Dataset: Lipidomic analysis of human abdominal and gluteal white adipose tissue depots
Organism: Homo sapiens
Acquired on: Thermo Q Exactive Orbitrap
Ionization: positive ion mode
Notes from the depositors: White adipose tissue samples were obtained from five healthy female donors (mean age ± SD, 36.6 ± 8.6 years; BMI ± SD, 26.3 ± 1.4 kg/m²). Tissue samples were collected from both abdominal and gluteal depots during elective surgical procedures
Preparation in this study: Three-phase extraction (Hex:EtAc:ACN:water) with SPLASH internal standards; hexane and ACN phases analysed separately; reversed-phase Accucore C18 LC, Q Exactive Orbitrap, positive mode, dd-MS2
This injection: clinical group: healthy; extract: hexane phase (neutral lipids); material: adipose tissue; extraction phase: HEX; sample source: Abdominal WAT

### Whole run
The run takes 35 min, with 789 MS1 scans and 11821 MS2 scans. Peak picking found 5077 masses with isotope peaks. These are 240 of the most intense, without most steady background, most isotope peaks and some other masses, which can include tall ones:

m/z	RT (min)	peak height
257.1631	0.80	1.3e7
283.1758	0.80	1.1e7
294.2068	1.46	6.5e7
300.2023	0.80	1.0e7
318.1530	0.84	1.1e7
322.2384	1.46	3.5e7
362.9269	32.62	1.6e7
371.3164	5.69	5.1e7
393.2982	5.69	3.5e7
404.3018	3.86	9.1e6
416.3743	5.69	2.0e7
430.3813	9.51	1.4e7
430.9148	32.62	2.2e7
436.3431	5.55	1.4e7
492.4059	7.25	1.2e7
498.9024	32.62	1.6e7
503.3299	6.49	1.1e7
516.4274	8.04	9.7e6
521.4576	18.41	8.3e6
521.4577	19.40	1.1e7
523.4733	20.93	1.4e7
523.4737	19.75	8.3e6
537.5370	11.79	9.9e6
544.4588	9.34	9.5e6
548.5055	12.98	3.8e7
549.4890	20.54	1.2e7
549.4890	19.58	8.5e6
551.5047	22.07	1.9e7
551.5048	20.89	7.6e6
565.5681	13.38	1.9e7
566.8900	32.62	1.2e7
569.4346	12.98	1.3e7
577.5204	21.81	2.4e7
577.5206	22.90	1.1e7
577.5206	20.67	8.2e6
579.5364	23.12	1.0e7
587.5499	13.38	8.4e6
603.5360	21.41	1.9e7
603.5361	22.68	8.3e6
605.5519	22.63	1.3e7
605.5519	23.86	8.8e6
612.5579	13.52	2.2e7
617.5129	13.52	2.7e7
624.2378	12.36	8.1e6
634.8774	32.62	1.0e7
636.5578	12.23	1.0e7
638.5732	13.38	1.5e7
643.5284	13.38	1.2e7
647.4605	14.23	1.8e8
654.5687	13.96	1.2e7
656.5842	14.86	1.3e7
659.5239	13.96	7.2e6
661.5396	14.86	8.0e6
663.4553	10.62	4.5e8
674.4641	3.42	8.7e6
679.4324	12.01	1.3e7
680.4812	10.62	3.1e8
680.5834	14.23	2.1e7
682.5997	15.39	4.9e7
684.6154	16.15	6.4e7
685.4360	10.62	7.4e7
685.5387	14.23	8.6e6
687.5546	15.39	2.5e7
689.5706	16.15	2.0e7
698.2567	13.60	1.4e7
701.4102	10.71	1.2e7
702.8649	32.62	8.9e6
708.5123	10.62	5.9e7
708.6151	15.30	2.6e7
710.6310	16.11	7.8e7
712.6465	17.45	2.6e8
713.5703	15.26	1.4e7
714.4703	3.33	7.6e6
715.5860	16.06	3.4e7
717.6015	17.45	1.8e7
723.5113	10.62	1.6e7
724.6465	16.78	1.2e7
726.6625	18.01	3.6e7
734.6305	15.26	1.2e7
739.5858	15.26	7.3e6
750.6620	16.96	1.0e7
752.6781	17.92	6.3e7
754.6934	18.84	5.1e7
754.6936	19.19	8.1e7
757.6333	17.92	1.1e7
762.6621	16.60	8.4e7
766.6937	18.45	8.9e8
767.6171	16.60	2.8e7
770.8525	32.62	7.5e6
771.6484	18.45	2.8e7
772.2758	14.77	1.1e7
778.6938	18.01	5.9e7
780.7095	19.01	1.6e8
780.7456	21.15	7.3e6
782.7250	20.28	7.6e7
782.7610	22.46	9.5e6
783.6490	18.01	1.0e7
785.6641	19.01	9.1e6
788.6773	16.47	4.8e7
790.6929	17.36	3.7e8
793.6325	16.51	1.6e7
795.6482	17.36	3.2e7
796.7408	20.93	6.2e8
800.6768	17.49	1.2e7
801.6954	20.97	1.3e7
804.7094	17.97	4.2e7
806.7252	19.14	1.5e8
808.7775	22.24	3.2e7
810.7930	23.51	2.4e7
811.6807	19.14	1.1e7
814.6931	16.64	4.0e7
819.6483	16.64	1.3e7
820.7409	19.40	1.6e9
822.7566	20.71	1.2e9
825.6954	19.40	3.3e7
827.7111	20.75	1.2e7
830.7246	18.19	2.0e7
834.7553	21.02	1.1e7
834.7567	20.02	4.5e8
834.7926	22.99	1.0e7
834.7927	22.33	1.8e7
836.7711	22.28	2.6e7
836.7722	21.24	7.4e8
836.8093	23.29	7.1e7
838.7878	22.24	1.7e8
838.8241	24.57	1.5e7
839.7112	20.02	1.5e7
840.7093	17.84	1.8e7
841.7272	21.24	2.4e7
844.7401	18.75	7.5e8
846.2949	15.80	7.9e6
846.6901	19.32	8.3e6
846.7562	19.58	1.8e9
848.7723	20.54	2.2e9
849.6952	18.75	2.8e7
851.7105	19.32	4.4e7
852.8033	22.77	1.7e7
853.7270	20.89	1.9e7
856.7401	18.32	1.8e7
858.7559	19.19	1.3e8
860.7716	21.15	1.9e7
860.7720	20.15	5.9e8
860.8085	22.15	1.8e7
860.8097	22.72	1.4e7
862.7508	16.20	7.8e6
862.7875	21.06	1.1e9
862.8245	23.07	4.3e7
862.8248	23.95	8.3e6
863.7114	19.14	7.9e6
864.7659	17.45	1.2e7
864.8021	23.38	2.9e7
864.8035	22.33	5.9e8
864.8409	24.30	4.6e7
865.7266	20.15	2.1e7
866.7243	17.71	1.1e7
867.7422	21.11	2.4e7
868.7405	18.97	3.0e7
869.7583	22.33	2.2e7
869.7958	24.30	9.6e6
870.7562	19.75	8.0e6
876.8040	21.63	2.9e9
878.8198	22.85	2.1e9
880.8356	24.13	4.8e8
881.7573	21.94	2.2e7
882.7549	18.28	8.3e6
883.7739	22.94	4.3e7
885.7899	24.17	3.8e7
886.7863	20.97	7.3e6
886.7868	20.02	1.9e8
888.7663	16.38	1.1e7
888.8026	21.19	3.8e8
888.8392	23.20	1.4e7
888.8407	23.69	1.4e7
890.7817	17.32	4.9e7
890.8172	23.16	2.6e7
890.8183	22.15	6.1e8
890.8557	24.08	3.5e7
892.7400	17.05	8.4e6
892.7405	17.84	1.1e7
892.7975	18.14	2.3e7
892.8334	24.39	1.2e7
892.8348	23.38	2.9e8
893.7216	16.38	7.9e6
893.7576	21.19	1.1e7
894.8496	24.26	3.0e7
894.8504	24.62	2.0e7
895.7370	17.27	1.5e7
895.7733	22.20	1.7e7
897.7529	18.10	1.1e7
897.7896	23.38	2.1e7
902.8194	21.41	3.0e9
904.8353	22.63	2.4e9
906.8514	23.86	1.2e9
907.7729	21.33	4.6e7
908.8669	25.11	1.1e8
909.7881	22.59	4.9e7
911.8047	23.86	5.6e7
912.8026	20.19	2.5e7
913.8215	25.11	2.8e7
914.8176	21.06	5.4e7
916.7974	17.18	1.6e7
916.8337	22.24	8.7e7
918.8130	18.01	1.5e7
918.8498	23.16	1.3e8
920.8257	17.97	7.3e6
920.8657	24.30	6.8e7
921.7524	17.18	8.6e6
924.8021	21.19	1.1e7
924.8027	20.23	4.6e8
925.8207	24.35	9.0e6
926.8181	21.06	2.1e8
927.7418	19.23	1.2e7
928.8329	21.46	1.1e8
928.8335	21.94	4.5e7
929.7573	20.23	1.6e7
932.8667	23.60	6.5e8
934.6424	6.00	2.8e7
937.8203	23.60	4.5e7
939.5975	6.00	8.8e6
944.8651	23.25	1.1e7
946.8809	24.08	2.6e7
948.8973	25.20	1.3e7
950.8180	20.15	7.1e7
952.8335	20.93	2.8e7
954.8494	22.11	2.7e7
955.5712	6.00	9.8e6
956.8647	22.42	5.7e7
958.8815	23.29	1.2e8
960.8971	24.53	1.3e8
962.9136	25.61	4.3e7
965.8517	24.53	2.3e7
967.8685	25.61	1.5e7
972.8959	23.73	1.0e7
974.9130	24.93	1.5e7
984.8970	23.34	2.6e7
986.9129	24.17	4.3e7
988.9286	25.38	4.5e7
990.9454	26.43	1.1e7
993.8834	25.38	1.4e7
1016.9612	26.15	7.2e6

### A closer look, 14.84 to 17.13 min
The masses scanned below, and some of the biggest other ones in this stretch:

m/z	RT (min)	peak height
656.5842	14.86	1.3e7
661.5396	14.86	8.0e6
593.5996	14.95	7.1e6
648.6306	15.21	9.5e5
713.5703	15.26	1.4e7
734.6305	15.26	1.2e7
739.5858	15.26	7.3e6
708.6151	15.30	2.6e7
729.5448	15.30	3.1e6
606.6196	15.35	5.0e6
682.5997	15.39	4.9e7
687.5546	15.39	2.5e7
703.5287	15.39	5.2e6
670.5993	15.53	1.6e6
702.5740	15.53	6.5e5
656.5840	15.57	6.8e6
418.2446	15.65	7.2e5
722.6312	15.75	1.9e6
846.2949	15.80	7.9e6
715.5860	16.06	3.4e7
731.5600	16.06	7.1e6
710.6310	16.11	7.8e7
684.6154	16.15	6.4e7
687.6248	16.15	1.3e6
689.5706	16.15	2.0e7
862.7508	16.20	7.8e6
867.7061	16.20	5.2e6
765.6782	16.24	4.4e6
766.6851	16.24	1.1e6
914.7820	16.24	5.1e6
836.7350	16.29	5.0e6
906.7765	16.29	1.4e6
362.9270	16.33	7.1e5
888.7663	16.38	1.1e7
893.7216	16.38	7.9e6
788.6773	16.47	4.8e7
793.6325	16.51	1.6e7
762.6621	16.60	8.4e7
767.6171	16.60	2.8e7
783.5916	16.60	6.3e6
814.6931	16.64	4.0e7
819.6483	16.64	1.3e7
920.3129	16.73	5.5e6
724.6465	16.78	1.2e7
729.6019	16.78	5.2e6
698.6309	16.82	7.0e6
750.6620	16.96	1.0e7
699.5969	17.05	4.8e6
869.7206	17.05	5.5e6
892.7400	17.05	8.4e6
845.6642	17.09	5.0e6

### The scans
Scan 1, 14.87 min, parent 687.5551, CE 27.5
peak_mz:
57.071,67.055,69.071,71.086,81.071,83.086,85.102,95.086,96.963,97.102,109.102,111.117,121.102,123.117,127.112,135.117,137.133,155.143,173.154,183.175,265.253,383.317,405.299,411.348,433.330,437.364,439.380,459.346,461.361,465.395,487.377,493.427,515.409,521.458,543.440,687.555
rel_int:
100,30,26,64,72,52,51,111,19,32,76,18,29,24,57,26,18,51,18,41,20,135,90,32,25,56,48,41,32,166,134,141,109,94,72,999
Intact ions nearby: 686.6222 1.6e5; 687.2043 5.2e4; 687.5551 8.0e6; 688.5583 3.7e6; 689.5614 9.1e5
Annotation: C41H76NaO6+; most likely C41H76O6 as [M+Na]+. No structure assigned. Likely class: Glycerolipids.
Fragment ions:
- 687.555 precursor
- 543.440 C33H60NaO4+
- 515.409 C31H56NaO4+
- 487.377 C29H52NaO4+
- 461.361 C27H50NaO4+
- 459.346 C27H48NaO4+
- 433.330 C25H46NaO4+
- 411.348 C25H47O4+
- 405.299 C23H42NaO4+
- 265.253 C18H33O+
- 183.175 C12H23O+
- 173.154 C10H21O2+
- 155.143 C10H19O+
- 127.112 C8H15O+
- 111.117 C8H15+
- 109.102 C8H13+
- 97.102 C7H13+
- 95.086 C7H11+
- 85.102 C6H13+
- 83.086 C6H11+
- 81.071 C6H9+
- 71.086 C5H11+
- 69.071 C5H9+
- 67.055 C5H7+
- 57.071 C4H9+

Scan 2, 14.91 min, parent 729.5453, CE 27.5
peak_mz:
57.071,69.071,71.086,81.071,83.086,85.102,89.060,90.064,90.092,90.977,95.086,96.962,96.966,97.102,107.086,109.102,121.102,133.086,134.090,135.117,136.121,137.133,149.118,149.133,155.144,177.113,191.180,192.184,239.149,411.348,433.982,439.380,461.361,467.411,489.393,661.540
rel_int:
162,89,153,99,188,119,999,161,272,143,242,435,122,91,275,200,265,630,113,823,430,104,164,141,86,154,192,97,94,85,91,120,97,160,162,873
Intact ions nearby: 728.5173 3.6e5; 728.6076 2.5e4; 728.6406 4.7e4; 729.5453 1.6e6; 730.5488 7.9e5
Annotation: Ion formula probably C43H78KO6+.
Fragment ions:
- 467.411 C29H55O4+
- 439.380 C27H51O4+
- 191.180 C14H23+
- 155.144 C10H19O+
- 109.102 C8H13+
- 107.086 C8H11+
- 97.102 C7H13+
- 95.086 C7H11+
- 85.102 C6H13+
- 83.086 C6H11+
- 81.071 C6H9+
- 71.086 C5H11+
- 69.071 C5H9+
- 57.071 C4H9+

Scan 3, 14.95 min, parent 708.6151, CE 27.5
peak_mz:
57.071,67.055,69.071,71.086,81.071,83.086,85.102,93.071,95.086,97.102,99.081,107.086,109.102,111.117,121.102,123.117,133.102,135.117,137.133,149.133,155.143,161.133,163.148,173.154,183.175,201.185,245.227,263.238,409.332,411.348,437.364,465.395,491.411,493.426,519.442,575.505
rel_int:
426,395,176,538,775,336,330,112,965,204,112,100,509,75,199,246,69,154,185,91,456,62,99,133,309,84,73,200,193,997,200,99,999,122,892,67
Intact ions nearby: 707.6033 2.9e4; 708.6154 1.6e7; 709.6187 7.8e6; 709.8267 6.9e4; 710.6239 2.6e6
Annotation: Comes out with scan 2, and the two masses fit one molecule, C43H78O6, as [M+K]+ there and [M+NH4]+ here. [M+NH4]+ of TG 40:2, C43H78O6 (rule-based lipid annotation).
Fragment ions:
- 575.505 C37H67O4+
- 519.442 C33H59O4+
- 493.426 C31H57O4+
- 491.411 C31H55O4+
- 465.395 C29H53O4+
- 437.364 C27H49O4+
- 411.348 C25H47O4+
- 409.332 C25H45O4+
- 263.238 C18H31O+
- 245.227 C18H29+
- 201.185 C12H25O2+
- 183.175 C12H23O+
- 173.154 C10H21O2+
- 163.148 C12H19+
- 161.133 C12H17+
- 155.143 C10H19O+
- 133.102 C10H13+
- 111.117 C8H15+
- 109.102 C8H13+
- 107.086 C8H11+
- 99.081 C6H11O+
- 97.102 C7H13+
- 95.086 C7H11+
- 93.071 C7H9+
- 85.102 C6H13+
- 83.086 C6H11+
- 81.071 C6H9+
- 71.086 C5H11+
- 69.071 C5H9+
- 67.055 C5H7+
- 57.071 C4H9+

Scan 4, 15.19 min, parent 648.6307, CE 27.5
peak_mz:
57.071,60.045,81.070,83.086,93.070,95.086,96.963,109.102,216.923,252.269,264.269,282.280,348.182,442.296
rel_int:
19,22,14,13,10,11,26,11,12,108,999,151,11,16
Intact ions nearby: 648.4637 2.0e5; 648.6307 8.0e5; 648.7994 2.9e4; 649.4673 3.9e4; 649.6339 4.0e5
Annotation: The fragments point to ceramide: Cer 18:1;O2/24:1, C42H81NO3, [M+H]+.
Fragment ions:
- 282.280 C18H36NO+
- 264.269 C18H34N+
- 252.269 C17H34N+

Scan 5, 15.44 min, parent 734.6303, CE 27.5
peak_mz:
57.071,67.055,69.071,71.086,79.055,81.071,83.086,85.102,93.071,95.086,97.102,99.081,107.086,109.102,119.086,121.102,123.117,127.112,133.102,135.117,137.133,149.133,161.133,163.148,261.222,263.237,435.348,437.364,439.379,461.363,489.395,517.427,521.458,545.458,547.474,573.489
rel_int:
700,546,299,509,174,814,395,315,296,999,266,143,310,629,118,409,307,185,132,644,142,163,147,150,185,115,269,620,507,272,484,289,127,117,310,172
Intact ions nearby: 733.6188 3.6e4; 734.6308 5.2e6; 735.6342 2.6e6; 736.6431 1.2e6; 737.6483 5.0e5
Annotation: [M+NH4]+ of TG 42:3, C45H80O6 (rule-based lipid annotation).
Fragment ions:
- 573.489 C37H65O4+
- 547.474 C35H63O4+
- 545.458 C35H61O4+
- 521.458 C33H61O4+
- 517.427 C33H57O4+
- 489.395 C31H53O4+
- 461.363 C29H49O4+
- 439.379 C27H51O4+
- 437.364 C27H49O4+
- 435.348 C27H47O4+
- 263.237 C18H31O+
- 261.222 C18H29O+
- 163.148 C12H19+
- 161.133 C12H17+
- 133.102 C10H13+
- 127.112 C8H15O+
- 119.086 C9H11+
- 109.102 C8H13+
- 107.086 C8H11+
- 99.081 C6H11O+
- 97.102 C7H13+
- 95.086 C7H11+
- 93.071 C7H9+
- 85.102 C6H13+
- 83.086 C6H11+
- 81.071 C6H9+
- 79.055 C6H7+
- 71.086 C5H11+
- 69.071 C5H9+
- 67.055 C5H7+
- 57.071 C4H9+

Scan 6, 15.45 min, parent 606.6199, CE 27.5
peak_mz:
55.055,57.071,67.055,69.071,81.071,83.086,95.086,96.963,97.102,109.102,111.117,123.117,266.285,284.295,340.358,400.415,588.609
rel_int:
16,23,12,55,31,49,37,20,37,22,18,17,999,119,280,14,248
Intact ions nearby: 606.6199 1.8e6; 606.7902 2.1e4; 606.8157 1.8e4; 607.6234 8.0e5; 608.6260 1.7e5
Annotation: Composition C40H80NO2+; not identified further. Likely class: Sphingolipids.
Fragment ions:
- 588.609 C40H78NO+ (H2O lost)
- 284.295 C18H38NO+
- 266.285 C18H36N+
- 83.086 C6H11+
- 69.071 C5H9+

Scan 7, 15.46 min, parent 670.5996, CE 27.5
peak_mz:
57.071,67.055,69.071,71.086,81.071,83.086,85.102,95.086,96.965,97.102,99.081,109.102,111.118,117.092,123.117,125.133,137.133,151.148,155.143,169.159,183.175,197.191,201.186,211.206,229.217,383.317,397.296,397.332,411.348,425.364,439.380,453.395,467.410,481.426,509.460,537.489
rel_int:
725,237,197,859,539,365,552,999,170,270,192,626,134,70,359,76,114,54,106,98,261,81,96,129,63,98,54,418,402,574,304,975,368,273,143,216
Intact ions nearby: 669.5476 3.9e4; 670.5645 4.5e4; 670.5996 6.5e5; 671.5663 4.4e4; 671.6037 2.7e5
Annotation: [M+NH4]+ of TG 37:0, C40H76O6 (rule-based lipid annotation).
Fragment ions:
- 537.489 C34H65O4+
- 509.460 C32H61O4+
- 481.426 C30H57O4+
- 453.395 C28H53O4+
- 439.380 C27H51O4+
- 425.364 C26H49O4+
- 411.348 C25H47O4+
- 383.317 C23H43O4+
- 229.217 C14H29O2+
- 211.206 C14H27O+
- 201.186 C12H25O2+
- 197.191 C13H25O+
- 183.175 C12H23O+
- 169.159 C11H21O+
- 155.143 C10H19O+
- 151.148 C11H19+
- 125.133 C9H17+
- 117.092 C6H13O2+
- 111.118 C8H15+
- 109.102 C8H13+
- 99.081 C6H11O+
- 97.102 C7H13+
- 95.086 C7H11+
- 85.102 C6H13+
- 83.086 C6H11+
- 81.071 C6H9+
- 71.086 C5H11+
- 69.071 C5H9+
- 67.055 C5H7+
- 57.071 C4H9+

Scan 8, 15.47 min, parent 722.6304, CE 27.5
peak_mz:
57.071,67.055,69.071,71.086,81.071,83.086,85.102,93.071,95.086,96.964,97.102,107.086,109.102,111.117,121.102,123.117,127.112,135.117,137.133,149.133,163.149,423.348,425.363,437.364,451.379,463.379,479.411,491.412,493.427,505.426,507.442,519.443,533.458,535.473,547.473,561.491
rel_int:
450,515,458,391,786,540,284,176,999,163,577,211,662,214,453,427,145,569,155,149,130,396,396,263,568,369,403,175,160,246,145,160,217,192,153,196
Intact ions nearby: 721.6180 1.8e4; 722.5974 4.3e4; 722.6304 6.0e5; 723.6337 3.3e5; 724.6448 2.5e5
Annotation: [M+NH4]+ of TG 41:2, C44H80O6 (rule-based lipid annotation).
Fragment ions:
- 561.491 C36H65O4+
- 535.473 C34H63O4+
- 533.458 C34H61O4+
- 519.443 C33H59O4+
- 493.427 C31H57O4+
- 491.412 C31H55O4+
- 479.411 C30H55O4+
- 451.379 C28H51O4+
- 437.364 C27H49O4+
- 423.348 C26H47O4+
- 163.149 C12H19+
- 127.112 C8H15O+
- 111.117 C8H15+
- 109.102 C8H13+
- 107.086 C8H11+
- 97.102 C7H13+
- 95.086 C7H11+
- 93.071 C7H9+
- 85.102 C6H13+
- 83.086 C6H11+
- 81.071 C6H9+
- 71.086 C5H11+
- 69.071 C5H9+
- 67.055 C5H7+
- 57.071 C4H9+

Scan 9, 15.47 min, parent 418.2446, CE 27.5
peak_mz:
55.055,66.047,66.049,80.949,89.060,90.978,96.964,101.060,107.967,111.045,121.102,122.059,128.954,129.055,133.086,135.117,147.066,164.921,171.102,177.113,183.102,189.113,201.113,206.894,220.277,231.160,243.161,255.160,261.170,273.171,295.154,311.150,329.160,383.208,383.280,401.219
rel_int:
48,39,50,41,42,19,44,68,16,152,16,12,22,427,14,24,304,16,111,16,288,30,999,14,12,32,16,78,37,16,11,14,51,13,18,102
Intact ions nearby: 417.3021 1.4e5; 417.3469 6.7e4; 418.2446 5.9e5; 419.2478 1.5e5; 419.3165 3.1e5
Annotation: Composition C20H36NO8+; not identified further.
Fragment ions:
- 401.219 C20H33O8+ (NH3 lost)
- 255.160 C14H23O4+
- 201.113 C10H17O4+
- 183.102 C10H15O3+
- 171.102 C9H15O3+
- 147.066 C6H11O4+
- 129.055 C6H9O3+
- 111.045 C6H7O2+
- 101.060 C5H9O2+
- 89.060 C4H9O2+
- 55.055 C4H7+

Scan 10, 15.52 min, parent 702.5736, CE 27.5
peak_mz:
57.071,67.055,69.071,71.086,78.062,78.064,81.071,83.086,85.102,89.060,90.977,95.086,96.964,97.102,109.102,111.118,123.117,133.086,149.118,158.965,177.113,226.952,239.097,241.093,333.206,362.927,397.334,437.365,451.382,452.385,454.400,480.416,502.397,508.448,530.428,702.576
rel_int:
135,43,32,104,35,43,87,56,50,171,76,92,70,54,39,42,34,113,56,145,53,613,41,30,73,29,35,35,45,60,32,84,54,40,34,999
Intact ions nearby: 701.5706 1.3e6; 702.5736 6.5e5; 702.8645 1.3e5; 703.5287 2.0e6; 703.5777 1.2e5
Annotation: Ion formula probably C42H78NaO6+. The selected precursor is its M+1 isotope peak.

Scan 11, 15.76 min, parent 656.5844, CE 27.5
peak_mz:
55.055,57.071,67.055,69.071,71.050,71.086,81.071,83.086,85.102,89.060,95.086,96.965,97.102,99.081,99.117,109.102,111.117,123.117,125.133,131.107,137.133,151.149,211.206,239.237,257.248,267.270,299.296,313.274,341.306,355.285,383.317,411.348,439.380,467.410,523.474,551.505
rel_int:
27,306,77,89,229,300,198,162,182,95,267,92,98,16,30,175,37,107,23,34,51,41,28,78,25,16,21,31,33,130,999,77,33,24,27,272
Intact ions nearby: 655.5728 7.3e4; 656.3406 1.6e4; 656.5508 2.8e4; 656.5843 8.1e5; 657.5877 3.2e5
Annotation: C39H78NO6+; most likely C39H74O6 as [M+NH4]+. No structure assigned. Likely class: Glycerolipids.
Fragment ions:
- 551.505 C35H67O4+
- 411.348 C25H47O4+
- 383.317 C23H43O4+
- 355.285 C21H39O4+
- 239.237 C16H31O+
- 151.149 C11H19+
- 109.102 C8H13+
- 97.102 C7H13+
- 95.086 C7H11+
- 85.102 C6H13+
- 83.086 C6H11+
- 81.071 C6H9+
- 71.086 C5H11+
- 71.050 C4H7O+
- 69.071 C5H9+
- 67.055 C5H7+
- 57.071 C4H9+

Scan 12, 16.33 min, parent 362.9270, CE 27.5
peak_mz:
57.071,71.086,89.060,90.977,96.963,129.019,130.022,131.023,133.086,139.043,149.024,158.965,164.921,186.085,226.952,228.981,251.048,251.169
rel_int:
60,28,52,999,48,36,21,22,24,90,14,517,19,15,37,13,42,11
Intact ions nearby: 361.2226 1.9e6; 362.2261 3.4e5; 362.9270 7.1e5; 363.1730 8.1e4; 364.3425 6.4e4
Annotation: Reads as salt cluster ion.

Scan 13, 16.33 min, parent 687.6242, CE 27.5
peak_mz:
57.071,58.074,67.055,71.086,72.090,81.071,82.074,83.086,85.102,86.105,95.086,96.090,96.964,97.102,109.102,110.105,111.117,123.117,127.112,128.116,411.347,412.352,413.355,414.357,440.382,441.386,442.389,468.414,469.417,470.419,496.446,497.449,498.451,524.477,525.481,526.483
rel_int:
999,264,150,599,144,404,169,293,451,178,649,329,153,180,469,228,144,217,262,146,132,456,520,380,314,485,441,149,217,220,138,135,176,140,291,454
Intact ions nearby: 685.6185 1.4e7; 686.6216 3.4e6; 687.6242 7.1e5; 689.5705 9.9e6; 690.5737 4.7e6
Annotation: Small ions: 127.112 C8H15O+, 111.117 C8H15+, 109.102 C8H13+, 97.102 C7H13+, 95.086 C7H11+, 85.102 C6H13+, 83.086 C6H11+, 81.071 C6H9+, 71.086 C5H11+, 67.055 C5H7+. Formula: undetermined. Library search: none.

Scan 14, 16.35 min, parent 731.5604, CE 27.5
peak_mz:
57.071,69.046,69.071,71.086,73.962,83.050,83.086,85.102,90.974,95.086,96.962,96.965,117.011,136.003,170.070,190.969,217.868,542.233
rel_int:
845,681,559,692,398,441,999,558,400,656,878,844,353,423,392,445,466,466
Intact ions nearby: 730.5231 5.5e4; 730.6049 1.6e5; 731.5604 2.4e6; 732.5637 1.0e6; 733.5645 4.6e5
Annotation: Tentatively the lipid PA 38:1 (C41H79O8P, [M+H]+). This scan alone may not settle the call.
Fragment ions:
- 95.086 C7H11+
- 85.102 C6H13+
- 83.086 C6H11+
- 83.050 C5H7O+
- 71.086 C5H11+
- 69.071 C5H9+
- 57.071 C4H9+

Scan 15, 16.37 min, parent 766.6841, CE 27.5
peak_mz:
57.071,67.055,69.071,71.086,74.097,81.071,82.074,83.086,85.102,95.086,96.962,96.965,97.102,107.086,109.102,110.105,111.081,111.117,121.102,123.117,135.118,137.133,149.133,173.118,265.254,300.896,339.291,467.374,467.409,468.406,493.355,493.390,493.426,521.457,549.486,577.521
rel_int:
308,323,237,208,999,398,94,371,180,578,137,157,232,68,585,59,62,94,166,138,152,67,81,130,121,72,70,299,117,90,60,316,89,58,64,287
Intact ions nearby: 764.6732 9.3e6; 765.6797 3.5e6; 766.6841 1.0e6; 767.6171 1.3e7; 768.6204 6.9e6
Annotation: Small ions: 111.117 C8H15+, 111.081 C7H11O+, 109.102 C8H13+, 107.086 C8H11+, 97.102 C7H13+, 95.086 C7H11+, 85.102 C6H13+, 83.086 C6H11+, 81.071 C6H9+, 74.097 C4H12N+, 71.086 C5H11+, 69.071 C5H9+, 67.055 C5H7+. Formula: undetermined. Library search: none.

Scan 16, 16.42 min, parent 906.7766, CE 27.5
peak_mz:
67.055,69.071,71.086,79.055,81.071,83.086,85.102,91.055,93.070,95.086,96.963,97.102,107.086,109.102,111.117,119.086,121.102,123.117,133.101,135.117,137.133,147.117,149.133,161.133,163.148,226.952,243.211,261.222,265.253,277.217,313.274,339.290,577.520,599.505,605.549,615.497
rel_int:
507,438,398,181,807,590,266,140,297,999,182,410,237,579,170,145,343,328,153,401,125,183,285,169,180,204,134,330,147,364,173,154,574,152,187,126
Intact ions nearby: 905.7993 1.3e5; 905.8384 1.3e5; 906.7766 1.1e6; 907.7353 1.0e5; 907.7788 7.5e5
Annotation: Ion formula probably C55H104NO8+.
Fragment ions:
- 277.217 C18H29O2+
- 265.253 C18H33O+
- 261.222 C18H29O+
- 163.148 C12H19+
- 161.133 C12H17+
- 147.117 C11H15+
- 133.101 C10H13+
- 119.086 C9H11+
- 111.117 C8H15+
- 109.102 C8H13+
- 107.086 C8H11+
- 97.102 C7H13+
- 95.086 C7H11+
- 93.070 C7H9+
- 91.055 C7H7+
- 85.102 C6H13+
- 83.086 C6H11+
- 81.071 C6H9+
- 79.055 C6H7+
- 71.086 C5H11+
- 69.071 C5H9+
- 67.055 C5H7+

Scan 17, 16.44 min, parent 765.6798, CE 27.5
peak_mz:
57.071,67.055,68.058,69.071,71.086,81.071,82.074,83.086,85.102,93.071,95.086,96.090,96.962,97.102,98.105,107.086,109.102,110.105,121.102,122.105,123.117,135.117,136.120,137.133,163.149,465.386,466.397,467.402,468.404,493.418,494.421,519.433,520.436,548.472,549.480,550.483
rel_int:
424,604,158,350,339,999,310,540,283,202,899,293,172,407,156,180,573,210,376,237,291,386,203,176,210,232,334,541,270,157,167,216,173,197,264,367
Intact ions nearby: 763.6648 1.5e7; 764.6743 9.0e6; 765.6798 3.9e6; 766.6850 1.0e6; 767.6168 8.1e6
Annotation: Small ions: 163.149 C12H19+, 109.102 C8H13+, 107.086 C8H11+, 97.102 C7H13+, 95.086 C7H11+, 93.071 C7H9+, 85.102 C6H13+, 83.086 C6H11+, 81.071 C6H9+, 71.086 C5H11+, 69.071 C5H9+, 67.055 C5H7+. Formula: undetermined. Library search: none.

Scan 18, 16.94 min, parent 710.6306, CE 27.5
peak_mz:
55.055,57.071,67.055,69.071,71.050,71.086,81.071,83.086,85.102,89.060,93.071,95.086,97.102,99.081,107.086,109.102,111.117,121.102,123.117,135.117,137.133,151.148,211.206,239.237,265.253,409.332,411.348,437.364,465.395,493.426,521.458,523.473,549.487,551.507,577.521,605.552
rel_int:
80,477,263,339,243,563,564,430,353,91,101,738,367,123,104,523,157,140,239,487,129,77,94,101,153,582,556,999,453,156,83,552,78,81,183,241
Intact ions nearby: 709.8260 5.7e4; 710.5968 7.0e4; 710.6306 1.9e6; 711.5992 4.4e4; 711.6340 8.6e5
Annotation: Lipid: TG 40:1 (C43H80O6, [M+NH4]+).
Fragment ions:
- 605.552 C39H73O4+
- 577.521 C37H69O4+
- 551.507 C35H67O4+
- 523.473 C33H63O4+
- 521.458 C33H61O4+
- 493.426 C31H57O4+
- 465.395 C29H53O4+
- 437.364 C27H49O4+
- 411.348 C25H47O4+
- 409.332 C25H45O4+
- 265.253 C18H33O+
- 211.206 C14H27O+
- 151.148 C11H19+
- 111.117 C8H15+
- 109.102 C8H13+
- 107.086 C8H11+
- 99.081 C6H11O+
- 97.102 C7H13+
- 95.086 C7H11+
- 93.071 C7H9+
- 85.102 C6H13+
- 83.086 C6H11+
- 81.071 C6H9+
- 71.086 C5H11+
- 71.050 C4H7O+
- 69.071 C5H9+
- 67.055 C5H7+
- 57.071 C4H9+
- 55.055 C4H7+

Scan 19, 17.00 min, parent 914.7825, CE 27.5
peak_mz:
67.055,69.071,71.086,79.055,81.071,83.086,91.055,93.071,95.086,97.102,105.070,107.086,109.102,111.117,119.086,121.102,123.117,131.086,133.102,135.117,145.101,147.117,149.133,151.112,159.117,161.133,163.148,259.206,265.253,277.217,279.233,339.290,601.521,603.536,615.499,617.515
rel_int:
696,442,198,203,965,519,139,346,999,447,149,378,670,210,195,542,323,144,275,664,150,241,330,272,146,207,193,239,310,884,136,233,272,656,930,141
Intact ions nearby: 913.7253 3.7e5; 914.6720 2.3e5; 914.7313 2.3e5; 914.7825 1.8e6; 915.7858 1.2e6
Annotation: Ion formula probably C57H104NO7+.
Fragment ions:
- 603.536 C39H71O4+
- 601.521 C39H69O4+
- 339.290 C21H39O3+
- 279.233 C18H31O2+
- 277.217 C18H29O2+
- 265.253 C18H33O+
- 259.206 C18H27O+
- 163.148 C12H19+
- 161.133 C12H17+
- 159.117 C12H15+
- 151.112 C10H15O+
- 147.117 C11H15+
- 145.101 C11H13+
- 133.102 C10H13+
- 131.086 C10H11+
- 119.086 C9H11+
- 111.117 C8H15+
- 109.102 C8H13+
- 107.086 C8H11+
- 105.070 C8H9+
- 97.102 C7H13+
- 95.086 C7H11+
- 93.071 C7H9+
- 91.055 C7H7+
- 83.086 C6H11+
- 81.071 C6H9+
- 79.055 C6H7+
- 71.086 C5H11+
- 69.071 C5H9+
- 67.055 C5H7+

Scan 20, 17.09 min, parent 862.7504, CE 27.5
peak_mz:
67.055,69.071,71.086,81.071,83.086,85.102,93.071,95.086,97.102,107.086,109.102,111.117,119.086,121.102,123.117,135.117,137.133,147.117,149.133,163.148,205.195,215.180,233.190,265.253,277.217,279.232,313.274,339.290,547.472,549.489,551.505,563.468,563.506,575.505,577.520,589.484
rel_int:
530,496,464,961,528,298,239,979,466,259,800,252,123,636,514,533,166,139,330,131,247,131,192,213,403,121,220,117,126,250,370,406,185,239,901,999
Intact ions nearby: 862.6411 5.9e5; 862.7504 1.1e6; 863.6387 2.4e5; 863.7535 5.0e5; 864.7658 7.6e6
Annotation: Composition C53H100NO7+; not identified further. Likely class: Glycerolipids.
Fragment ions:
- 577.520 C37H69O4+
- 575.505 C37H67O4+
- 563.506 C36H67O4+
- 551.505 C35H67O4+
- 279.232 C18H31O2+
- 277.217 C18H29O2+
- 265.253 C18H33O+
- 233.190 C16H25O+
- 215.180 C16H23+
- 205.195 C15H25+
- 163.148 C12H19+
- 147.117 C11H15+
- 119.086 C9H11+
- 111.117 C8H15+
- 109.102 C8H13+
- 107.086 C8H11+
- 97.102 C7H13+
- 95.086 C7H11+
- 93.071 C7H9+
- 85.102 C6H13+
- 83.086 C6H11+
- 81.071 C6H9+
- 71.086 C5H11+
- 69.071 C5H9+
- 67.055 C5H7+

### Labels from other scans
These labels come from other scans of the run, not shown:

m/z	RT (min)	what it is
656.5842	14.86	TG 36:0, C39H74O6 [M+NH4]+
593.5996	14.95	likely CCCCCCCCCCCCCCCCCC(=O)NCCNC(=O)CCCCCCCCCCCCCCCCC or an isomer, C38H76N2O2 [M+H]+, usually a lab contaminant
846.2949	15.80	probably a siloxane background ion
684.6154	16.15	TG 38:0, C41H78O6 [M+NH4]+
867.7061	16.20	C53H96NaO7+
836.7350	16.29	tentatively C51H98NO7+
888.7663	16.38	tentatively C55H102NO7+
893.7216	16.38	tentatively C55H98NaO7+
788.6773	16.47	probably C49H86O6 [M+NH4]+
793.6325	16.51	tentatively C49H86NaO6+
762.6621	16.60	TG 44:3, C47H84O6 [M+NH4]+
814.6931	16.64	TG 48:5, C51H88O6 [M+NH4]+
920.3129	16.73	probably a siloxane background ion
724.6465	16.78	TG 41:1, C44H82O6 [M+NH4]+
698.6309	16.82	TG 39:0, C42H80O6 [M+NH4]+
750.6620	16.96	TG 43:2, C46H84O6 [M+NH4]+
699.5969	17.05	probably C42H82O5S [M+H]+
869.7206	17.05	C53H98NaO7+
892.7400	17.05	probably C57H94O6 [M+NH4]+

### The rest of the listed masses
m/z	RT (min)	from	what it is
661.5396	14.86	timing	probably [M+Na]+ of the molecule that gives 656.5842 (TG 36:0)
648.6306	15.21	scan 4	Cer 18:1;O2/24:1, C42H81NO3 [M+H]+
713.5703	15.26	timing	probably [M+Na]+ of the molecule that gives 708.6151 (TG 40:2)
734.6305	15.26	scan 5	TG 42:3, C45H80O6 [M+NH4]+
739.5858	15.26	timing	probably [M+Na]+ of the molecule that gives 734.6305 (TG 42:3)
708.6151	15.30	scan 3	TG 40:2, C43H78O6 [M+NH4]+
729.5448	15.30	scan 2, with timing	probably [M+K]+ of the molecule that gives 708.6151 (TG 40:2)
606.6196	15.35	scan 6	C40H80NO2+
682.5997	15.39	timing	probably [M+NH4]+ of the molecule that gives 687.5546 (C41H76O6)
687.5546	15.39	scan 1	probably C41H76O6 [M+Na]+
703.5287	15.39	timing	probably [M+K]+ of the molecule that gives 687.5546 (C41H76O6)
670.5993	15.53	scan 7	TG 37:0, C40H76O6 [M+NH4]+
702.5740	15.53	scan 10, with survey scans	probably an isotope peak of 701.5709
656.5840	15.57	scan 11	probably C39H74O6 [M+NH4]+
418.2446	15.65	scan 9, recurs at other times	C20H36NO8+ (perhaps background, or a peak's tail)
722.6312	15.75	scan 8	TG 41:2, C44H80O6 [M+NH4]+
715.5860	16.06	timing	probably [M+Na]+ of the molecule that gives 710.6310 (TG 40:1)
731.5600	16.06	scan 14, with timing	tentatively PA 38:1, C41H79O8P [M+H]+, though it may just be [M+K]+ of the molecule that gives 710.6310 (TG 40:1)
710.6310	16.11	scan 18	TG 40:1, C43H80O6 [M+NH4]+
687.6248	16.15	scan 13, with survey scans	probably an isotope peak of 684.6154
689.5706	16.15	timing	probably [M+Na]+ of the molecule that gives 684.6154 (TG 38:0)
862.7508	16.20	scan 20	C53H100NO7+
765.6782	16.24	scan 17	unlabelled
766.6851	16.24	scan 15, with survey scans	probably an isotope peak of 765.6782
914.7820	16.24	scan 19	tentatively C57H104NO7+
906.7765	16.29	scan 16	tentatively C55H104NO8+
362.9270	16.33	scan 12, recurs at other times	probably a salt cluster ion (perhaps background, or a peak's tail)
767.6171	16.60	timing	probably [M+Na]+ of the molecule that gives 762.6621 (TG 44:3)
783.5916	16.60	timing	probably [M+K]+ of the molecule that gives 762.6621 (TG 44:3)
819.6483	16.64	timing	probably [M+Na]+ of the molecule that gives 814.6931 (TG 48:5)
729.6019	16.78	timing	probably [M+Na]+ of the molecule that gives 724.6465 (TG 41:1)
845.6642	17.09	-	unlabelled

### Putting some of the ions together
- At 14.86 min, 2 masses probably come from one molecule, TG 36:0 (C39H74O6): 656.5842 [M+NH4]+ and 661.5396 [M+Na]+.
- At 15.26 min, 2 masses probably come from one molecule, TG 42:3 (C45H80O6): 734.6305 [M+NH4]+ and 739.5858 [M+Na]+.
- At 15.30 min, 3 masses probably come from one molecule, TG 40:2 (C43H78O6): 708.6151 [M+NH4]+, 713.5703 [M+Na]+ and 729.5448 [M+K]+.
- At 15.39 min, 3 masses probably come from one molecule, C41H76O6: 687.5546 [M+Na]+, 682.5997 [M+NH4]+ and 703.5287 [M+K]+.
- At 16.11 min, 2 masses probably come from one molecule, TG 40:1 (C43H80O6): 710.6310 [M+NH4]+ and 715.5860 [M+Na]+.
- At 16.15 min, 2 masses probably come from one molecule, TG 38:0 (C41H78O6): 684.6154 [M+NH4]+ and 689.5706 [M+Na]+.
- At 16.60 min, 3 masses probably come from one molecule, TG 44:3 (C47H84O6): 762.6621 [M+NH4]+, 767.6171 [M+Na]+ and 783.5916 [M+K]+.
- At 16.64 min, 2 masses probably come from one molecule, TG 48:5 (C51H88O6): 814.6931 [M+NH4]+ and 819.6483 [M+Na]+.
- At 16.78 min, 2 masses probably come from one molecule, TG 41:1 (C44H82O6): 724.6465 [M+NH4]+ and 729.6019 [M+Na]+.